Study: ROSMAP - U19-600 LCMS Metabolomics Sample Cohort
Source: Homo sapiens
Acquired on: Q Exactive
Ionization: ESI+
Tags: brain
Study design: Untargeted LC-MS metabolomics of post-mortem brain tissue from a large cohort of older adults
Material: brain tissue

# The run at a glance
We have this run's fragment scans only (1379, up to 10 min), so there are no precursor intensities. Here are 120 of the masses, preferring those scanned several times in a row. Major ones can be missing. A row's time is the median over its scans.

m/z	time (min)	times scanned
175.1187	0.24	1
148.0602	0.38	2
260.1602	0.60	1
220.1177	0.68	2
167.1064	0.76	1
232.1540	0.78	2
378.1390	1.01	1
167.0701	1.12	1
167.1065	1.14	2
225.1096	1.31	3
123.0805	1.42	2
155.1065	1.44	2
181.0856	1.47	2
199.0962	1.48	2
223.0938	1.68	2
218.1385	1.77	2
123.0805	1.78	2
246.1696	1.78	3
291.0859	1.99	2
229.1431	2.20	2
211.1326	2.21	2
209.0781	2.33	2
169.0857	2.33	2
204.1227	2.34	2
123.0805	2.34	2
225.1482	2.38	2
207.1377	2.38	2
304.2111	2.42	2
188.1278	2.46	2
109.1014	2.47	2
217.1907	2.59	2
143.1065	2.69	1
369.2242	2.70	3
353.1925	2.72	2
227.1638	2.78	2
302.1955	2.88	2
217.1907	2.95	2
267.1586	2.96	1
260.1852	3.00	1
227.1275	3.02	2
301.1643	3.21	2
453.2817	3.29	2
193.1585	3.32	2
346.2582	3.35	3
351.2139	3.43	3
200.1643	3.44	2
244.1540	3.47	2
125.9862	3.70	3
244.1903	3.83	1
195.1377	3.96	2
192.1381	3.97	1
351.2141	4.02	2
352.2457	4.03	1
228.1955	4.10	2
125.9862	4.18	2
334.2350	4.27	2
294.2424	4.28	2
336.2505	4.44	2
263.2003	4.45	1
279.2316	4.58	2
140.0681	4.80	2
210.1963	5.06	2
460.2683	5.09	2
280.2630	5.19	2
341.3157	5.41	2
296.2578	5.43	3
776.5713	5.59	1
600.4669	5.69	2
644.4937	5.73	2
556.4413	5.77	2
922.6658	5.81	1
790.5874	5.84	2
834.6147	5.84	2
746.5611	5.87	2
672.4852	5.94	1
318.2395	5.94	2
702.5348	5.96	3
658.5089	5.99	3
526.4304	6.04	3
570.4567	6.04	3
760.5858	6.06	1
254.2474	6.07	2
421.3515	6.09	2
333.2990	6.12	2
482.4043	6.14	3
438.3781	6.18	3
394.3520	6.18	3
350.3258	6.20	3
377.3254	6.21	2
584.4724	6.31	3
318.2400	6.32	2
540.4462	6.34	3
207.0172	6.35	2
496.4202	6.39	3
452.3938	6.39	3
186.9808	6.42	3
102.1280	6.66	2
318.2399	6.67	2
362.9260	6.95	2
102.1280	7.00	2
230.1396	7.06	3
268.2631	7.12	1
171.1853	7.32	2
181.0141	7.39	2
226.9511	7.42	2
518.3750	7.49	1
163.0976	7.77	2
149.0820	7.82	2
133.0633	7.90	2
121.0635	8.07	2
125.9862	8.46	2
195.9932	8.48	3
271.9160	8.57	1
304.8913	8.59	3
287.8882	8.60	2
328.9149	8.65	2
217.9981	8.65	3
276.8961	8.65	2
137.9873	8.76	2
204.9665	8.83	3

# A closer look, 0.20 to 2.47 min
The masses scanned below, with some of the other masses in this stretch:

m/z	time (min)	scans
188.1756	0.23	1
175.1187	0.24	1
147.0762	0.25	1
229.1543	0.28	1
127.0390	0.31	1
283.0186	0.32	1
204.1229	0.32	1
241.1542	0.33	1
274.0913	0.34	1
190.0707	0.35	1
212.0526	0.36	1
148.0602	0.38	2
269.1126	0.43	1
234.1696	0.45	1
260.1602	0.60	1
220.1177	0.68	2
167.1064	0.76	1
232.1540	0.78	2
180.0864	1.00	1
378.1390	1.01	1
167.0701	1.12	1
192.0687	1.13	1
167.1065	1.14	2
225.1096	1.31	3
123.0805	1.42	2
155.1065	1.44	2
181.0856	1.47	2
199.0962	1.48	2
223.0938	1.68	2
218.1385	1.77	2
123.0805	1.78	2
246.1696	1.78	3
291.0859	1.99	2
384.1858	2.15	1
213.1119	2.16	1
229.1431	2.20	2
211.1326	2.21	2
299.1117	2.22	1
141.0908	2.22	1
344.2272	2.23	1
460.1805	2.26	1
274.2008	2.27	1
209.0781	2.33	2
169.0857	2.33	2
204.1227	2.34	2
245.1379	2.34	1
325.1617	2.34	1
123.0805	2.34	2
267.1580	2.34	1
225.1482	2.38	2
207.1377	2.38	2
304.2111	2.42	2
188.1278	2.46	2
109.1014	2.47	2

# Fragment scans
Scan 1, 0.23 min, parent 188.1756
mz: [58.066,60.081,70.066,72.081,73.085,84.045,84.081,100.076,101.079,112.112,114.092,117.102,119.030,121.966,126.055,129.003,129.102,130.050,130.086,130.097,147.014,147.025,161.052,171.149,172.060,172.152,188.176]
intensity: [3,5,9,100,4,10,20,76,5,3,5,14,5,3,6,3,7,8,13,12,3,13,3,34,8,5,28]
Likely N1-Acetylspermidine, CC(=O)NCCCNCCCCN (C9H21N3O, [M+H]+). (p = 0.76). Class: Carboximidic acids and derivatives.
Annotated peaks:
- 188.176 C9H22N3O+ (precursor)
- 171.149 C9H19N2O+ (loss of NH3)
- 130.097 C5H12N3O+ (loss of C4H10)
- 129.102 C6H13N2O+ (piece *CNCCCNC(C)=O)
- 117.102 C5H13N2O+ (piece *NCCCNC(C)=O)
- 114.092 C6H12NO+ (loss of C3H10N2)
- 100.076 C5H10NO+ (piece *CCCNC(C)=O)
- 84.081 C5H10N+
- 84.045 C4H6NO+
- 72.081 C4H10N+ (piece *CCCCN)
- 70.066 C4H8N+
- 60.081 C3H10N+
Structure candidates for C9H21N3O [M+H]+, most likely first:
- N1-Acetylspermidine, CC(=O)NCCCNCCCCN: 0.76
- N8-Acetylspermidine, CC(=O)NCCCCNCCCN: 0.03
- something else: 0.21

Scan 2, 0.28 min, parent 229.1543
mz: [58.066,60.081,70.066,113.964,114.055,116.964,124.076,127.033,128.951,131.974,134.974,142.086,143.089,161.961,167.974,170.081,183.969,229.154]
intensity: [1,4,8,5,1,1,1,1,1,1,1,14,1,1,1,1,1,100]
[M]+ of C11H21N2O3; best candidate, uncertain: Tmap, CC(C(=O)N1CCCC1C(=O)[O-])[N+](C)(C)C. (p = 0.68). Class: Carboxylic acids and derivatives.
Annotated peaks:
- 229.154 C11H21N2O3+ (precursor)
- 170.081 C8H12NO3+ (loss of C3H9N)
- 142.086 C7H12NO2+ (loss of C4H9NO)
- 124.076 C7H10NO+
- 114.055 C5H8NO2+
- 70.066 C4H8N+
- 60.081 C3H10N+
- 58.066 C3H8N+
Structure candidates for C11H20N2O3 [M]+, most likely first:
- Tmap, CC(C(=O)N1CCCC1C(=O)[O-])[N+](C)(C)C: 0.68
- something else: 0.32

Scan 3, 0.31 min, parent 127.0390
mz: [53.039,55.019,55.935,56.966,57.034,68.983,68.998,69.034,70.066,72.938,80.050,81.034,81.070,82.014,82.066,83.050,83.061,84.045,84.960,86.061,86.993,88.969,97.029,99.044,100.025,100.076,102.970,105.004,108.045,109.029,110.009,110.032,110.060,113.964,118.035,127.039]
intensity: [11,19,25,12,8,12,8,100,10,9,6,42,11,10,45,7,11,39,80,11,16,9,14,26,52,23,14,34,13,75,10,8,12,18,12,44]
The ion is C6H7O3+. A better scan would help confirm this. Much of the strong signal is not assigned to this ion.

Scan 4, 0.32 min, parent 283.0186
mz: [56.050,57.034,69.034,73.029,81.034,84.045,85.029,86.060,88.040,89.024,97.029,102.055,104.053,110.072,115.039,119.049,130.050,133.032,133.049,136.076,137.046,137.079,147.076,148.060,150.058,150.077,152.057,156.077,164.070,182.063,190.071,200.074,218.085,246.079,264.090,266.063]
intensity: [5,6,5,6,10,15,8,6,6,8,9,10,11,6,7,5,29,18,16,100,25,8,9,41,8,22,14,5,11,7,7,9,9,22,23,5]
The ion is C6H13NaO9P+. A better scan would help confirm this. Much of the strong signal is not assigned to this ion.

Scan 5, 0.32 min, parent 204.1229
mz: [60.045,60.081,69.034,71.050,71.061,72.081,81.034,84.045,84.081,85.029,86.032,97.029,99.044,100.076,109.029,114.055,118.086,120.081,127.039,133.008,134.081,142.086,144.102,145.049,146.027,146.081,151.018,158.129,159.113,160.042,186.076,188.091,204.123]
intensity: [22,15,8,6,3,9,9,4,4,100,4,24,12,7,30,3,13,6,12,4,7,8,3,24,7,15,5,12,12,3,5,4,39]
Neutral losses: C3H9N to 145.049. Formula candidates: C9H18NO4+ 0.61. Assuming C9H18NO4+: assigned ions: 146.081 C6H12NO3+, 145.049 C6H9O4+, 142.086 C7H12NO2+, 134.081 C5H12NO3+, 127.039 C6H7O3+, 120.081 C8H10N+, 118.086 C5H12NO2+, 109.029 C6H5O2+, 100.076 C5H10NO+, 99.044 C5H7O2+, 97.029 C5H5O2+, 85.029 C4H5O2+, 84.081 C5H10N+, 81.034 C5H5O+, 72.081 C4H10N+, 71.050 C4H7O+, 69.034 C4H5O+, 60.081 C3H10N+, 60.045 C2H6NO+. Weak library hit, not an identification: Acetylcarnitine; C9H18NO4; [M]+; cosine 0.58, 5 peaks.

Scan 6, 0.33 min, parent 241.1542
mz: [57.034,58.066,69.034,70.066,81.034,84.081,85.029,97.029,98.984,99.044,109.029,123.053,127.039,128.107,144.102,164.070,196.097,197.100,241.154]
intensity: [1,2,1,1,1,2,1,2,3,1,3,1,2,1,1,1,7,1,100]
Ion formula probably C12H21N2O3+. A better scan would help confirm this. (p = 0.83).
Annotated peaks:
- 241.154 C12H21N2O3+ (precursor)
- 196.097 C10H14NO3+ (loss of C2H7N)
- 164.070 C9H10NO2+
- 144.102 C7H14NO2+ (loss of C5H7NO)
- 128.107 C7H14NO+
- 127.039 C6H7O3+
- 109.029 C6H5O2+
- 99.044 C5H7O2+
- 97.029 C5H5O2+
- 85.029 C4H5O2+
- 84.081 C5H10N+
- 81.034 C5H5O+
- 70.066 C4H8N+
- 69.034 C4H5O+
- 58.066 C3H8N+
- 57.034 C3H5O+

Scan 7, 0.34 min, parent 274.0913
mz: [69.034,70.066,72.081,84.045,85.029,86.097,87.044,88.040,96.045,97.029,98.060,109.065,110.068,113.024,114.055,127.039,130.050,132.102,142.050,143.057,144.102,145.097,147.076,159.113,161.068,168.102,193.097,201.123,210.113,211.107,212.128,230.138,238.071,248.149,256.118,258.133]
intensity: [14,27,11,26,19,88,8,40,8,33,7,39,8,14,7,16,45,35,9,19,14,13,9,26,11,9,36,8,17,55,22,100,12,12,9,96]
Ion formula probably C11H16NO7+. A better scan would help confirm this. (p = 0.80).
Annotated peaks:
- 238.071 C11H12NO5+ (loss of 2 H2O)
- 168.102 C9H14NO2+
- 144.102 C7H14NO2+
- 142.050 C6H8NO3+
- 130.050 C5H8NO3+
- 127.039 C6H7O3+
- 114.055 C5H8NO2+
- 113.024 C5H5O3+
- 109.065 C7H9O+
- 98.060 C5H8NO+
- 97.029 C5H5O2+
- 96.045 C5H6NO+
- 88.040 C3H6NO2+
- 87.044 C4H7O2+
- 86.097 C5H12N+
- 85.029 C4H5O2+
- 84.045 C4H6NO+
- 72.081 C4H10N+
- 70.066 C4H8N+
- 69.034 C4H5O+
Structure candidates, most likely first:
- 5-N-Acetyl-2-deoxy-2,3-didehydro-neuraminic acid, CC(=O)NC1C(O)C=C(C(=O)O)OC1C(O)C(O)CO as [M+H-H2O]+: 0.23
- N-acetylneuraminate, CC(=O)NC1C(O)CC(O)(C(=O)O)OC1C(O)C(O)CO as [M+H-2H2O]+: 0.18
- something else: 0.59

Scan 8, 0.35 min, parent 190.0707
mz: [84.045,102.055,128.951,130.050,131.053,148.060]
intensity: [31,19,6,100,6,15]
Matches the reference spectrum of N-acetyl-dl-glutamic acid. Formula C7H11NO5, ion [M+H]+, structure CC(=O)NC(CCC(=O)O)C(=O)O. Belongs to Carboxylic acids and derivatives.
Annotated peaks:
- 148.060 C5H10NO4+ (loss of C2H2O)
- 130.050 C5H8NO3+ (piece *CC(NC(C)=O)C(=O)O)
- 102.055 C4H8NO2+ (loss of C3H4O3)
- 84.045 C4H6NO+

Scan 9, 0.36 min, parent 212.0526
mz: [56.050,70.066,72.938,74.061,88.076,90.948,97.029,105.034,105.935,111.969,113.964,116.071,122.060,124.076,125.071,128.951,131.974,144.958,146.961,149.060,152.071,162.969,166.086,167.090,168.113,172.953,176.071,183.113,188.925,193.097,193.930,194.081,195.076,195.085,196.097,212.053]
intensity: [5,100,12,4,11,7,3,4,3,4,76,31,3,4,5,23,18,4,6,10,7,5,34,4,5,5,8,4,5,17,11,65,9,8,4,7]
Elutes with scan 8, and the two masses fit one molecule, C7H11NO5, as [M+H]+ there and [M+Na]+ here. That would make the ion C7H11NNaO5+.

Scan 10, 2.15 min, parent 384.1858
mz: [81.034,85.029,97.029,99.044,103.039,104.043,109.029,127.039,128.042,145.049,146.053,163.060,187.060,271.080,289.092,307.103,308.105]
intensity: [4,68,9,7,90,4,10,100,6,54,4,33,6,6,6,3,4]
C15H30NO10+; most likely C15H26O10 as [M+NH4]+. No structure assigned. (p = 0.99). Class: Saccharolipids.
Annotated peaks:
- 289.092 C12H17O8+
- 187.060 C8H11O5+
- 163.060 C6H11O5+
- 145.049 C6H9O4+
- 127.039 C6H7O3+
- 109.029 C6H5O2+
- 103.039 C4H7O3+
- 99.044 C5H7O2+
- 97.029 C5H5O2+
- 85.029 C4H5O2+
Structure candidates for C15H26O10 [M+NH4]+, most likely first:
- CC(C)OC1OC(COC(=O)CC(C)(O)CC(=O)O)C(O)C(O)C1O: 0.22
- CC(C)OC1OC(CO)C(OC(=O)CC(C)(O)CC(=O)O)C(O)C1O: 0.13
- something else: 0.65

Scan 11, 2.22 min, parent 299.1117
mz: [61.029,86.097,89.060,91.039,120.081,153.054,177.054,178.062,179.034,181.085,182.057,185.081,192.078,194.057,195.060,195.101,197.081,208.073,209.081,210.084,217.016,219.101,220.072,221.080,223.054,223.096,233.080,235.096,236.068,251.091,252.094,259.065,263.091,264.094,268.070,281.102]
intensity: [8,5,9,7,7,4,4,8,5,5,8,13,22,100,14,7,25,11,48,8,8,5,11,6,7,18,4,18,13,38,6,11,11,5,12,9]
C14H19O7+; most likely C14H18O7 as [M+H]+. No structure assigned. (p = 0.79).
Annotated peaks:
- 281.102 C14H17O6+ (loss of H2O)
- 263.091 C14H15O5+ (loss of 2 H2O)
- 251.091 C13H15O5+ (loss of CH4O2)
- 236.068 C12H12O5+•
- 235.096 C13H15O4+ (loss of CH2O2 + H2O)
- 223.096 C12H15O4+ (loss of C2H4O3)
- 221.080 C12H13O4+ (loss of C2H6O3)
- 220.072 C12H12O4+•
- 219.101 C13H15O3+ (loss of CH4O4)
- 209.081 C11H13O4+ (loss of C3H6O3)
- 208.073 C11H12O4+•
- 197.081 C10H13O4+
- 195.101 C11H15O3+
- 194.057 C10H10O4+•
- 192.078 C11H12O3+•
- 185.081 C9H13O4+
- 181.085 C10H13O3+
- 179.034 C9H7O4+
- 153.054 C8H9O3+
- 91.039 C3H7O3+
- 89.060 C4H9O2+
- 61.029 C2H5O2+

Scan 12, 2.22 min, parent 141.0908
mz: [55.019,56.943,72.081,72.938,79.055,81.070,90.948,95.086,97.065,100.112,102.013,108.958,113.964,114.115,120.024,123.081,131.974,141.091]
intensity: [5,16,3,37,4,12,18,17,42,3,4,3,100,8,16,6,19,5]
The ion is C8H13O2+. A better scan would help confirm this. Much of the strong signal is not assigned to this ion.

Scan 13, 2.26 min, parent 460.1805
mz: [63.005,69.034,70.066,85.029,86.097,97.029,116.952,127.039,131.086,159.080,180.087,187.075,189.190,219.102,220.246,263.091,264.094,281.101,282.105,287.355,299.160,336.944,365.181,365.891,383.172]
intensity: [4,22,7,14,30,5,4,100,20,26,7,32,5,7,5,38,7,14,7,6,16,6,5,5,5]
The ion is C20H30NO11+. (p = 0.99).
Annotated peaks:
- 263.091 C14H15O5+
- 219.102 C13H15O3+
- 187.075 C12H11O2+
- 180.087 C6H14NO5+
- 159.080 C11H11O+
- 131.086 C10H11+
- 127.039 C6H7O3+
- 97.029 C5H5O2+
- 85.029 C4H5O2+
- 69.034 C4H5O+

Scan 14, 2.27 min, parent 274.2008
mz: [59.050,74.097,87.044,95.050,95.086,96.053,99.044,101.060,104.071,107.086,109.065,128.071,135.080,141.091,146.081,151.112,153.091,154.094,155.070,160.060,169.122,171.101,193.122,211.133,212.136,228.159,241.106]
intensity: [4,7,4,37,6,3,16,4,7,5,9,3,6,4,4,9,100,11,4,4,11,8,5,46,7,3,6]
Ion formula probably C14H28NO4+. Much of the strong signal is not assigned to this ion.

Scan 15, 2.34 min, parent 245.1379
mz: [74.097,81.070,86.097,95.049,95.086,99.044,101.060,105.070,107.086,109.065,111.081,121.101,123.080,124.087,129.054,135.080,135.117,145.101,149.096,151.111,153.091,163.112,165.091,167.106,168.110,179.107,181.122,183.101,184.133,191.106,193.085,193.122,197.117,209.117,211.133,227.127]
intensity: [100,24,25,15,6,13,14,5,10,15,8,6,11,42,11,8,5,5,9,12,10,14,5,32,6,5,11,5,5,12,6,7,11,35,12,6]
Neutral losses: 2 H2O to 209.117, 3 H2O to 191.106, CH2O2 + H2O to 181.122. Small ions: 151.111 C10H15O+, 135.117 C10H15+, 124.087 C6H10N3+, 123.080 C8H11O+, 121.101 C9H13+, 111.081 C7H11O+, 109.065 C7H9O+, 107.086 C8H11+, 105.070 C8H9+, 101.060 C5H9O2+, 99.044 C5H7O2+, 95.086 C7H11+, 95.049 C6H7O+, 86.097 C5H12N+, 81.070 C6H9+.

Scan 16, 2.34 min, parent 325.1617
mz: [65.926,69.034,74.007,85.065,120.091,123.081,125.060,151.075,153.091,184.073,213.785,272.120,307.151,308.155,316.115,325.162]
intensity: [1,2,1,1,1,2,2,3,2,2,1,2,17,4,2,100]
Ion formula probably C15H26NaO6+. (p = 0.65).
Annotated peaks:
- 325.162 C15H26NaO6+ (precursor)
- 307.151 C15H24NaO5+ (loss of H2O)
- 153.091 C9H13O2+
- 151.075 C9H11O2+
- 125.060 C7H9O2+
- 123.081 C8H11O+
- 85.065 C5H9O+
- 69.034 C4H5O+

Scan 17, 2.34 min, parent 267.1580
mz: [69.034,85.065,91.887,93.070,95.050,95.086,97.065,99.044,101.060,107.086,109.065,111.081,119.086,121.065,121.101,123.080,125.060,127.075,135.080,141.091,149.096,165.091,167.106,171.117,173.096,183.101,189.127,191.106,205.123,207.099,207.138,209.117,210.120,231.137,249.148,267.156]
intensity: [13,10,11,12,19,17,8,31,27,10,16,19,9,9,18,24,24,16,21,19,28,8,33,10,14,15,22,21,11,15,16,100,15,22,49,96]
C15H23O4+; most likely C15H22O4 as [M+H]+. No structure assigned. (p = 0.79).
Annotated peaks:
- 267.156 C15H23O4+ (precursor)
- 249.148 C15H21O3+ (loss of H2O)
- 231.137 C15H19O2+ (loss of 2 H2O)
- 209.117 C12H17O3+ (loss of C3H6O)
- 207.138 C13H19O2+ (loss of C2H4O2)
- 205.123 C13H17O2+ (loss of C2H6O2)
- 191.106 C12H15O2+ (loss of C3H8O2)
- 189.127 C13H17O+ (loss of C2H6O3)
- 183.101 C10H15O3+ (loss of C5H8O)
- 173.096 C12H13O+
- 171.117 C13H15+
- 167.106 C10H15O2+
- 165.091 C10H13O2+
- 149.096 C10H13O+
- 141.091 C8H13O2+
- 135.080 C9H11O+
- 127.075 C7H11O2+
- 125.060 C7H9O2+
- 123.080 C8H11O+
- 121.101 C9H13+
- 121.065 C8H9O+
- 119.086 C9H11+
- 111.081 C7H11O+
- 109.065 C7H9O+
- 107.086 C8H11+
- 101.060 C5H9O2+
- 99.044 C5H7O2+
- 97.065 C6H9O+
- 95.086 C7H11+
- 95.050 C6H7O+
- 93.070 C7H9+
- 85.065 C5H9O+
- 69.034 C4H5O+

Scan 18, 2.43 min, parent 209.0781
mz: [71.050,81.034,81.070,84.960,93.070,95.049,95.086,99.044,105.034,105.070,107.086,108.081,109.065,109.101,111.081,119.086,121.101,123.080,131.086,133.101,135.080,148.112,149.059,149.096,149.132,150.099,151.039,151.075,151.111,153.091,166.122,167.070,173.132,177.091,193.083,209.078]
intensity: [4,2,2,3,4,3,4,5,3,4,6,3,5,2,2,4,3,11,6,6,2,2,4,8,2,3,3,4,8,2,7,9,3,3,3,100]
C9H14NaO4+; most likely C9H14O4 as [M+Na]+. No structure assigned. A better scan would help confirm this. (p = 0.70).
Annotated peaks:
- 209.078 C9H14NaO4+ (precursor)
- 167.070 C9H11O3+
- 151.075 C9H11O2+
- 149.059 C9H9O2+
- 135.080 C9H11O+
- 123.080 C8H11O+ (loss of CH3NaO3)
- 111.081 C7H11O+ (loss of C2H3NaO3)
- 109.065 C7H9O+
- 107.086 C8H11+
- 105.070 C8H9+
- 105.034 C7H5O+
- 99.044 C5H7O2+
- 95.086 C7H11+
- 95.049 C6H7O+
- 93.070 C7H9+
- 81.070 C6H9+
- 81.034 C5H5O+
- 71.050 C4H7O+

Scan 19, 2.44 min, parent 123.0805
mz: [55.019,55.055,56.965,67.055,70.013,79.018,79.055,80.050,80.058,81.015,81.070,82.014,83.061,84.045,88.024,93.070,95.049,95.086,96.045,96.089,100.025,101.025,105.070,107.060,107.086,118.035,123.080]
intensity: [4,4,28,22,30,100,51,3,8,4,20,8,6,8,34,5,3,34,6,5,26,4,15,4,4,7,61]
C8H11O+; most likely C8H10O as [M+H]+. No structure assigned. (p = 0.86).
Annotated peaks:
- 123.080 C8H11O+ (precursor)
- 105.070 C8H9+ (loss of H2O)
- 95.086 C7H11+ (loss of CO)
- 93.070 C7H9+ (loss of CH2O)
- 81.070 C6H9+ (loss of C2H2O)
- 79.055 C6H7+ (loss of C2H4O)
- 79.018 C5H3O+ (loss of C3H8)
- 67.055 C5H7+ (loss of C3H4O)
- 55.019 C3H3O+ (loss of C5H8)

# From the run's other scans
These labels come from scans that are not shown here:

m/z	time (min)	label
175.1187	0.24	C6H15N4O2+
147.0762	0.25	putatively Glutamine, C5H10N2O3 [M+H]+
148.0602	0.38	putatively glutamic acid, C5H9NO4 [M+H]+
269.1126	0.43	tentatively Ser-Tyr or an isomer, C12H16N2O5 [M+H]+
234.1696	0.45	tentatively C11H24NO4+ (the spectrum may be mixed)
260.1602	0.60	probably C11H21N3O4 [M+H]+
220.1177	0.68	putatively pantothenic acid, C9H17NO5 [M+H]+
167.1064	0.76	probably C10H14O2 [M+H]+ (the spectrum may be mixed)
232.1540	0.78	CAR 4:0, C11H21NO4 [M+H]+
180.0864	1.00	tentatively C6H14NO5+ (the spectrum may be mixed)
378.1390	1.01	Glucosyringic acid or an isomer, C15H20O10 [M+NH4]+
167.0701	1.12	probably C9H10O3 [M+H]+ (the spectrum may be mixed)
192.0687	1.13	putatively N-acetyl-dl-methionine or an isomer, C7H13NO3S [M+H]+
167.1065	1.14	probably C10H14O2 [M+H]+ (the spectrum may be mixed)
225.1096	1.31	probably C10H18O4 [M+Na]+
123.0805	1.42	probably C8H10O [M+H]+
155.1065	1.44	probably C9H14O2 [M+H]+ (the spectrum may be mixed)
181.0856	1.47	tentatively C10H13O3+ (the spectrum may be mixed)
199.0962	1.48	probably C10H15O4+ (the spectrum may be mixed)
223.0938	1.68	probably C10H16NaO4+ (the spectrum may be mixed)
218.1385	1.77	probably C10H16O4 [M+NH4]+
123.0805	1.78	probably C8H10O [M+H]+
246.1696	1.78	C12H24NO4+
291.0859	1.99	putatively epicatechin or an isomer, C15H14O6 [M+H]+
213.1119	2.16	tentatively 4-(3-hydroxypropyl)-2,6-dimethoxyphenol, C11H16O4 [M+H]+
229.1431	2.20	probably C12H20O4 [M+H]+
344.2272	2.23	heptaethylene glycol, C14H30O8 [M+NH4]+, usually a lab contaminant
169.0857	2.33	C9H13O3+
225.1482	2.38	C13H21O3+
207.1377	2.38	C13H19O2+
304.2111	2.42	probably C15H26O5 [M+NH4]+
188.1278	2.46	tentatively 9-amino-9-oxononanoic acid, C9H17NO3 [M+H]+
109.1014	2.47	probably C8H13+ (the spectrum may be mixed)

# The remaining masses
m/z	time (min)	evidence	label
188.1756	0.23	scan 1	likely N1-Acetylspermidine, C9H21N3O [M+H]+
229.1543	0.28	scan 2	tentatively Tmap, C11H21N2O3 [M]+
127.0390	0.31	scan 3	probably C6H7O3+ (the spectrum may be mixed)
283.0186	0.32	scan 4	probably C6H13NaO9P+ (the spectrum may be mixed)
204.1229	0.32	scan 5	not assigned
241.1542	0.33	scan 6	tentatively C12H21N2O3+
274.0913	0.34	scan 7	tentatively C11H16NO7+
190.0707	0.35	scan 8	putatively N-acetyl-dl-glutamic acid, C7H11NO5 [M+H]+
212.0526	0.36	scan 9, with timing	probably [M+Na]+ of the molecule that gives 190.0707 (putatively N-acetyl-dl-glutamic acid)
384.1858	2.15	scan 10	probably C15H26O10 [M+NH4]+
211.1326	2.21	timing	probably [M+H-H2O]+ of the molecule that gives 229.1431 (C12H20O4)
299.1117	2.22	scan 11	probably C14H18O7 [M+H]+
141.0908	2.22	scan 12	probably C8H13O2+ (the spectrum may be mixed)
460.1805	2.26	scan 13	C20H30NO11+
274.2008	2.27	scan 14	tentatively C14H28NO4+ (the spectrum may be mixed)
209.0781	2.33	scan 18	probably C9H14O4 [M+Na]+
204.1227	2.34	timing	probably [M+NH4]+ of the molecule that gives 209.0781 (C9H14O4)
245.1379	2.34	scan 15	not assigned
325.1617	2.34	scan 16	tentatively C15H26NaO6+
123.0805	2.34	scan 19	probably C8H10O [M+H]+
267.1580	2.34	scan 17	probably C15H22O4 [M+H]+

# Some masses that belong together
- At 0.35 min, 2 masses probably come from one molecule, putatively N-acetyl-dl-glutamic acid (C7H11NO5): 190.0707 [M+H]+ and 212.0526 [M+Na]+.
- At 2.20 min, 2 masses probably come from one molecule, C12H20O4: 229.1431 [M+H]+ and 211.1326 [M+H-H2O]+.
- At 2.33 min, 2 masses probably come from one molecule, C9H14O4: 209.0781 [M+Na]+ and 204.1227 [M+NH4]+.